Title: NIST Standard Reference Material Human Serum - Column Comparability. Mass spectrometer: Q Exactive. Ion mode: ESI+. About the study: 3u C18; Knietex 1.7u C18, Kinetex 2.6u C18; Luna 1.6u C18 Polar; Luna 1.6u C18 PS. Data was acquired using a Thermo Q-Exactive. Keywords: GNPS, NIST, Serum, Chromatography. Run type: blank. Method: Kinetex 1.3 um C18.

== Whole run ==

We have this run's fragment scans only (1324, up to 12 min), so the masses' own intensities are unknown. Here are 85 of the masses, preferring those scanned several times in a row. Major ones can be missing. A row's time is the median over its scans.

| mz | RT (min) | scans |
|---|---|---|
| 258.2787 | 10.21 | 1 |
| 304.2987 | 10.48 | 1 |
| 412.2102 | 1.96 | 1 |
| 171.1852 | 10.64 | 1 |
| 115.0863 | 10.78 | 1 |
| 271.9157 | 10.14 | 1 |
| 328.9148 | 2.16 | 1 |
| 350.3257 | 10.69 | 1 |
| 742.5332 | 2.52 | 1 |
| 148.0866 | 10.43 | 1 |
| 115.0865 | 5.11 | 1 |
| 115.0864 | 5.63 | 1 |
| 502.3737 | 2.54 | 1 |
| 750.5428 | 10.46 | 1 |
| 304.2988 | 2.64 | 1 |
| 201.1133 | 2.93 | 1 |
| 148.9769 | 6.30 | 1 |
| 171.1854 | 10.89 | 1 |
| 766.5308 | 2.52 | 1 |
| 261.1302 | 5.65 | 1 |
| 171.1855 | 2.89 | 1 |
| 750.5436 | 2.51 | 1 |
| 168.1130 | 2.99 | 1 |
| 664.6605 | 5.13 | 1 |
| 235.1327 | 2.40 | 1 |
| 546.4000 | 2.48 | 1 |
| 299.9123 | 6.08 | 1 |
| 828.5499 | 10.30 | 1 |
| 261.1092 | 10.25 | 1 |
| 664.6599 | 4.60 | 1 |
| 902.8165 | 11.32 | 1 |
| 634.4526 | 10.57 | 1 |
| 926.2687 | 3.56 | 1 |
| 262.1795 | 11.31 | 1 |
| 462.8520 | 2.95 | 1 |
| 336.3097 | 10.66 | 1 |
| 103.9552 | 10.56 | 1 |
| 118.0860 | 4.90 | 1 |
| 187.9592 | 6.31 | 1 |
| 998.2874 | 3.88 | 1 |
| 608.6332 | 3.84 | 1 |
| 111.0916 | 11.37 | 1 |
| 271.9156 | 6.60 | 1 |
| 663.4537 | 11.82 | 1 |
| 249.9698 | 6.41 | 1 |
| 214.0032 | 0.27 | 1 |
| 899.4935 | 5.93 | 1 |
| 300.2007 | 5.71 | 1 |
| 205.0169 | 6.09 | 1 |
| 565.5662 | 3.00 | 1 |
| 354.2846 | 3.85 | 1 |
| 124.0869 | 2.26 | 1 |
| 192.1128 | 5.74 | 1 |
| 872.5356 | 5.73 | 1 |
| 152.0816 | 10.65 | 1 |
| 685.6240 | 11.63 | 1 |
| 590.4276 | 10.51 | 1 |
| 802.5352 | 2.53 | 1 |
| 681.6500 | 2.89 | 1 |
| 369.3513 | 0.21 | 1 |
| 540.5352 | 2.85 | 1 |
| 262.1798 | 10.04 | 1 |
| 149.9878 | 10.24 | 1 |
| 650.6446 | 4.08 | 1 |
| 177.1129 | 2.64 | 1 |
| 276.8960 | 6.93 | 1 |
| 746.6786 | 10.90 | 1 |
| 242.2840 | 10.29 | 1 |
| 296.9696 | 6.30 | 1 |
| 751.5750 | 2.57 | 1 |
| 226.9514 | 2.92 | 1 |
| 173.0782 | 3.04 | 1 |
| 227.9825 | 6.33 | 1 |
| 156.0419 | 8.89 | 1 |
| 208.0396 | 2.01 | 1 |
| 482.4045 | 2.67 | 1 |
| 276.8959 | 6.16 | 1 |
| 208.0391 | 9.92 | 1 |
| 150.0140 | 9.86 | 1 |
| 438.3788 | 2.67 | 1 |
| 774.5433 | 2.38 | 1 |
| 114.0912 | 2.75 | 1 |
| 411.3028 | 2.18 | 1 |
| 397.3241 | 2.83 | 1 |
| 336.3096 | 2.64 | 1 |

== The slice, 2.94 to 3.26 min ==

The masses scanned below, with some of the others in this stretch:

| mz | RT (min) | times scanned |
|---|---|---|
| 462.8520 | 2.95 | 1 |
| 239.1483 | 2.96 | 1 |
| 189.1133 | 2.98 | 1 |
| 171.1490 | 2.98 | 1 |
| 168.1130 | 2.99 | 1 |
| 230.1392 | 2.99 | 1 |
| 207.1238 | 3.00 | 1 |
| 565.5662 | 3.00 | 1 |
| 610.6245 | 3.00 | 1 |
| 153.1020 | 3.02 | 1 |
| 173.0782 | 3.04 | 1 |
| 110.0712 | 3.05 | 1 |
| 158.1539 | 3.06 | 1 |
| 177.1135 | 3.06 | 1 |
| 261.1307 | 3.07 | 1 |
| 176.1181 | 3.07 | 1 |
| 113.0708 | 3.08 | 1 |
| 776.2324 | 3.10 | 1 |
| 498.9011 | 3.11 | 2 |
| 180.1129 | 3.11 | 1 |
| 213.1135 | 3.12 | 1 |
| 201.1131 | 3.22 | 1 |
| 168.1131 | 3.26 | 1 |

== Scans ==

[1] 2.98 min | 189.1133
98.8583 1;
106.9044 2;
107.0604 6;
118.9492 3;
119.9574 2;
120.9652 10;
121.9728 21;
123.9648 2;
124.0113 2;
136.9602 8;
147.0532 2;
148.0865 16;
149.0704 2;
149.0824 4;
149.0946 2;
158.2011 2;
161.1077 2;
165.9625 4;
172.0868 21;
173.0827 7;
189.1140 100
Reads as inorganic or metal-containing ion. Estimated probability 0.80.

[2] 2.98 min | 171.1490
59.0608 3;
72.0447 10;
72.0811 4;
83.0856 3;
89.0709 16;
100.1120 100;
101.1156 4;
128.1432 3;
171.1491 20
Ion C9H19N2O+, likely [M+H]+ of C9H18N2O; structure open. Estimated probability 0.88.
Assigned peaks:
  72.0447: C3H6NO+ loss of C6H13N
  72.0811: C4H10N+ loss of C5H9NO
  89.0709: C3H9N2O+ loss of C6H10
  100.1120: C6H14N+ loss of C3H5NO
  171.1491: C9H19N2O+ precursor
Candidates for C9H18N2O [M+H]+, with the chance of each:
  2-amino-N-cyclohexylpropanamide, CC(N)C(=O)NC1CCCCC1, p=15%
  other, p=85%

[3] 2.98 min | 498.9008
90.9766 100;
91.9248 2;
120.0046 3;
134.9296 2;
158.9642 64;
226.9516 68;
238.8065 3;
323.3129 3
Reads as salt cluster ion. Estimated probability 0.96.

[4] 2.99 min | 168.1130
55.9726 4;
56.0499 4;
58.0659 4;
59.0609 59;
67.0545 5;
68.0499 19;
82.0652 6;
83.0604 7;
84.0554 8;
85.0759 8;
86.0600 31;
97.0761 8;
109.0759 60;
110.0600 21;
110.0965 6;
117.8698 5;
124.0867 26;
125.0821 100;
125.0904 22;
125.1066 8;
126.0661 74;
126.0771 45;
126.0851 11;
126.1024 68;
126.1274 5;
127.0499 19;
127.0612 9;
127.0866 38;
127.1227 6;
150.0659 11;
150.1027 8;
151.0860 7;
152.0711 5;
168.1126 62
The ion is C8H14N3O+. Estimated probability 0.96.
Assigned peaks:
  56.0499: C3H6N+
  59.0609: C2H7N2+
  67.0545: C5H7+
  68.0499: C4H6N+
  82.0652: C5H8N+ loss of C3H6N2O
  83.0604: C4H7N2+ loss of C4H7NO
  84.0554: C3H6N3+ loss of C5H8O
  85.0759: C4H9N2+ loss of C4H5NO
  86.0600: C4H8NO+ loss of C4H6N2
  97.0761: C5H9N2+ loss of C3H5NO
  109.0759: C6H9N2+ loss of C2H5NO
  110.0600: C6H8NO+ loss of C2H6N2
  110.0965: C7H12N+ loss of CH2N2O
  124.0867: C6H10N3+ loss of C2H4O
  125.1066: C7H13N2+ loss of HNCO
  126.0661: C5H8N3O+ loss of C3H6
  126.1024: C6H12N3+ loss of C2H2O
  127.0866: C6H11N2O+ loss of C2H3N
  150.1027: C8H12N3+ loss of H2O
  151.0860: C8H11N2O+ loss of NH3
  168.1126: C8H14N3O+ precursor

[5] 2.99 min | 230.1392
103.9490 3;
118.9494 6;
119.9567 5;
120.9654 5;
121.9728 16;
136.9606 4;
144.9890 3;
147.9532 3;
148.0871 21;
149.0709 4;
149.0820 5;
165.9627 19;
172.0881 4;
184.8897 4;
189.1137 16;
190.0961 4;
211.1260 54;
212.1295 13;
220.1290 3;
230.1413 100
Best ion formula, uncertain: C12H16N5+. The call may need more than this one scan.

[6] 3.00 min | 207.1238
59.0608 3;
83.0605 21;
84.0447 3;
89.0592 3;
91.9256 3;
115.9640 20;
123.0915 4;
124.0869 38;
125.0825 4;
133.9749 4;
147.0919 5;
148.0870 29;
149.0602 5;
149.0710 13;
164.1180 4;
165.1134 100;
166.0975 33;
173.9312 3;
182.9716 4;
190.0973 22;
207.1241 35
The ion is C10H15N4O+. Estimated probability 0.95.
Assigned peaks:
  83.0605: C4H7N2+
  124.0869: C6H10N3+ loss of C4H5NO
  147.0919: C9H11N2+ loss of CH4N2O
  148.0870: C8H10N3+ loss of C2H5NO
  149.0710: C8H9N2O+ loss of C2H6N2
  164.1180: C9H14N3+ loss of HNCO
  165.1134: C8H13N4+ loss of C2H2O
  166.0975: C8H12N3O+ loss of C2H3N
  190.0973: C10H12N3O+ loss of NH3
  207.1241: C10H15N4O+ precursor

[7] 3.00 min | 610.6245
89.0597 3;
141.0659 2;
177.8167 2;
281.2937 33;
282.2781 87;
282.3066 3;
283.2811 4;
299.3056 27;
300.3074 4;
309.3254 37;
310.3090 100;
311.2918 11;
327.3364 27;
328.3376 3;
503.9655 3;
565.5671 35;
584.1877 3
Tentative formulas, best first: C38H80N3O2+, score 0.82. The first would be C38H79N3O2 as [M+H]+. If C38H80N3O2+: peaks explained: 565.5671 C36H73N2O2+, 327.3364 C20H43N2O+, 310.3090 C20H40NO+, 309.3254 C20H41N2+, 299.3056 C18H39N2O+, 282.2781 C18H36NO+, 281.2937 C18H37N2+. Precursor loses C2H7N to 565.5671.

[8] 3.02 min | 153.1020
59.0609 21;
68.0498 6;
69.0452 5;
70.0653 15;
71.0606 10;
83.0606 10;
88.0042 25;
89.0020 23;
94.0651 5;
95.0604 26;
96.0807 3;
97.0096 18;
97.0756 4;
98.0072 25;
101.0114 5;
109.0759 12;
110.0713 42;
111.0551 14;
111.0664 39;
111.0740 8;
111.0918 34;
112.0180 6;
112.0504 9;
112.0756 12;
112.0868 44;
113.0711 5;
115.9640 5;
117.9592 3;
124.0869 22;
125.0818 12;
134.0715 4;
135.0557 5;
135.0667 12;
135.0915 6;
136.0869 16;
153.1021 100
Best ion formula, uncertain: C8H13N2O+.

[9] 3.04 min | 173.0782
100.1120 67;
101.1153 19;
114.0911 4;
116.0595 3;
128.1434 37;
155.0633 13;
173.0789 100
No annotation.

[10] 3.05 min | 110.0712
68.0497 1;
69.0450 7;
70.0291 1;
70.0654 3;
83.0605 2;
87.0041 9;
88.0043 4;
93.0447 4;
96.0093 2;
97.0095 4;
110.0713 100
The ion is C5H8N3+. A better scan would help confirm this.

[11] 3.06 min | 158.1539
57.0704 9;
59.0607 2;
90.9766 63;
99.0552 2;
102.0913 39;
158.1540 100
Ion C9H20NO+, likely [M+H]+ of C9H19NO; structure open.

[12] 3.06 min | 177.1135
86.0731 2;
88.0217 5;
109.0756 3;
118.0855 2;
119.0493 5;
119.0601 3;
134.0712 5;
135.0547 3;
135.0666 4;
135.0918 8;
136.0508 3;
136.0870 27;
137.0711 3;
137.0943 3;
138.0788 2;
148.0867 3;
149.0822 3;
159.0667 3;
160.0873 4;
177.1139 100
The ion is C9H13N4+. Estimated probability 1.00.
Assigned peaks:
  109.0756: C6H9N2+ loss of C3H4N2
  119.0601: C7H7N2+ loss of C2H6N2
  134.0712: C7H8N3+ loss of C2H5N
  135.0666: C6H7N4+ loss of C3H6
  135.0918: C8H11N2+ loss of CH2N2
  136.0870: C7H10N3+ loss of C2H3N
  137.0943: C7H11N3+•
  148.0867: C8H10N3+ loss of CH3N
  149.0822: C7H9N4+ loss of C2H4
  160.0873: C9H10N3+ loss of NH3
  177.1139: C9H13N4+ precursor

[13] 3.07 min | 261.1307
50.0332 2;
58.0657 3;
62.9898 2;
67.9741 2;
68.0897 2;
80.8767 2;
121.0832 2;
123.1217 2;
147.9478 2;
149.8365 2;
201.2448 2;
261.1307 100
Best ion formula, uncertain: C10H22NaO6+. Another ion of the same compound would help confirm this.

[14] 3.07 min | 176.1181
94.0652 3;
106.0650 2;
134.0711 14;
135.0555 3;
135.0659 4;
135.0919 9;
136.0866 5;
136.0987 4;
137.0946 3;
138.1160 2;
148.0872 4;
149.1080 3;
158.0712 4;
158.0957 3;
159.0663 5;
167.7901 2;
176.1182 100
The ion is C10H14N3+. Estimated probability 0.99.
Assigned peaks:
  94.0652: C6H8N+ loss of C4H6N2
  106.0650: C7H8N+ loss of C3H6N2
  134.0711: C7H8N3+ loss of C3H6
  135.0919: C8H11N2+ loss of C2H3N
  136.0866: C7H10N3+ loss of C3H4
  136.0987: C8H12N2+•
  137.0946: C7H11N3+•
  148.0872: C8H10N3+ loss of C2H4
  149.1080: C9H13N2+ loss of HCN
  176.1182: C10H14N3+ precursor

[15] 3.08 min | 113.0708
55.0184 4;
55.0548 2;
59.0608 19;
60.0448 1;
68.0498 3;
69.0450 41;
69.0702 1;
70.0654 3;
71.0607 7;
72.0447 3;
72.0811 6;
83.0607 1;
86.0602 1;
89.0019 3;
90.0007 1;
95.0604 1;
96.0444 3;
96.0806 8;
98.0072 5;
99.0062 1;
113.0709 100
Ion C5H9N2O+, likely [M+H]+ of C5H8N2O; structure open. Estimated probability 0.86.
Assigned peaks:
  55.0184: C3H3O+ loss of C2H6N2
  55.0548: C4H7+ loss of CH2N2O
  59.0608: C2H7N2+ loss of C3H2O
  68.0498: C4H6N+ loss of CH3NO
  69.0450: C3H5N2+ loss of C2H4O
  70.0654: C4H8N+ loss of HNCO
  71.0607: C3H7N2+ loss of C2H2O
  72.0447: C3H6NO+ loss of C2H3N
  96.0444: C5H6NO+ loss of NH3
  113.0709: C5H9N2O+ precursor

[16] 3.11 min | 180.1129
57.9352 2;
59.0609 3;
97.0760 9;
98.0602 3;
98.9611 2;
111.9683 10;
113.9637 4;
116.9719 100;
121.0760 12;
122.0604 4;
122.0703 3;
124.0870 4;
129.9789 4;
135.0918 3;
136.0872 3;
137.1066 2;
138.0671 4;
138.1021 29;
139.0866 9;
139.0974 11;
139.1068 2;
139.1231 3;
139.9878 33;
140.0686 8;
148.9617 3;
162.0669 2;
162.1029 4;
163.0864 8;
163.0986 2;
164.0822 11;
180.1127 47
Ion C9H14N3O+, likely [M+H]+ of C9H13N3O; structure open.

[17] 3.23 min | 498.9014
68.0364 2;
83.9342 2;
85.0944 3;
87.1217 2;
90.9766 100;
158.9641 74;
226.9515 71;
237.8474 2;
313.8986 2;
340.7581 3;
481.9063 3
Reads as salt cluster ion. Estimated probability 0.96.

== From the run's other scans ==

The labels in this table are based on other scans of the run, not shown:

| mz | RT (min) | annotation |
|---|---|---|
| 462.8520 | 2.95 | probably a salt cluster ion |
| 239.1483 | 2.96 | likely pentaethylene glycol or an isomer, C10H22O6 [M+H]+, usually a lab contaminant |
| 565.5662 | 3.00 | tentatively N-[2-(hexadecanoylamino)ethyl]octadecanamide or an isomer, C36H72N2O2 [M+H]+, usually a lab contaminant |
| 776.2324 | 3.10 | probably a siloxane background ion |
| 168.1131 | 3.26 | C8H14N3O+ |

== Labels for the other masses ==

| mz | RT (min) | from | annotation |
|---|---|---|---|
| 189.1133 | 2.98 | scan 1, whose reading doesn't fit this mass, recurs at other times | not assigned (perhaps background, or a peak's tail) |
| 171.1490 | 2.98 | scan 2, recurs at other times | probably C9H18N2O [M+H]+ (perhaps background, or a peak's tail) |
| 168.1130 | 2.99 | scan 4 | C8H14N3O+ |
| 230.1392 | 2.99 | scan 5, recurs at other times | tentatively C12H16N5+ (perhaps background, or a peak's tail) |
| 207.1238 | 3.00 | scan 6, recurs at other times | C10H15N4O+ (perhaps background, or a peak's tail) |
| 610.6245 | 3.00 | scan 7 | not assigned |
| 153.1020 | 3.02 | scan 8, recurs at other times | tentatively C8H13N2O+ (perhaps background, or a peak's tail) |
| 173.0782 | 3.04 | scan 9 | not assigned |
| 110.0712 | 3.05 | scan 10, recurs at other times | probably C5H8N3+ (perhaps background, or a peak's tail) |
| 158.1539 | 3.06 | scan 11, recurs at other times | probably C9H19NO [M+H]+ (perhaps background, or a peak's tail) |
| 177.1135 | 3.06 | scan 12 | C9H13N4+ |
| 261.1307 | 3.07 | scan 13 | tentatively C10H22NaO6+ |
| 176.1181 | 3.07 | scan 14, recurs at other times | C10H14N3+ (perhaps background, or a peak's tail) |
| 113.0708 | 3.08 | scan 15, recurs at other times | probably C5H8N2O [M+H]+ (perhaps background, or a peak's tail) |
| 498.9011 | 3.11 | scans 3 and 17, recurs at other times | probably a salt cluster ion (perhaps background, or a peak's tail) |
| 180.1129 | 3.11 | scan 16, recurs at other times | probably C9H13N3O [M+H]+ (perhaps background, or a peak's tail) |
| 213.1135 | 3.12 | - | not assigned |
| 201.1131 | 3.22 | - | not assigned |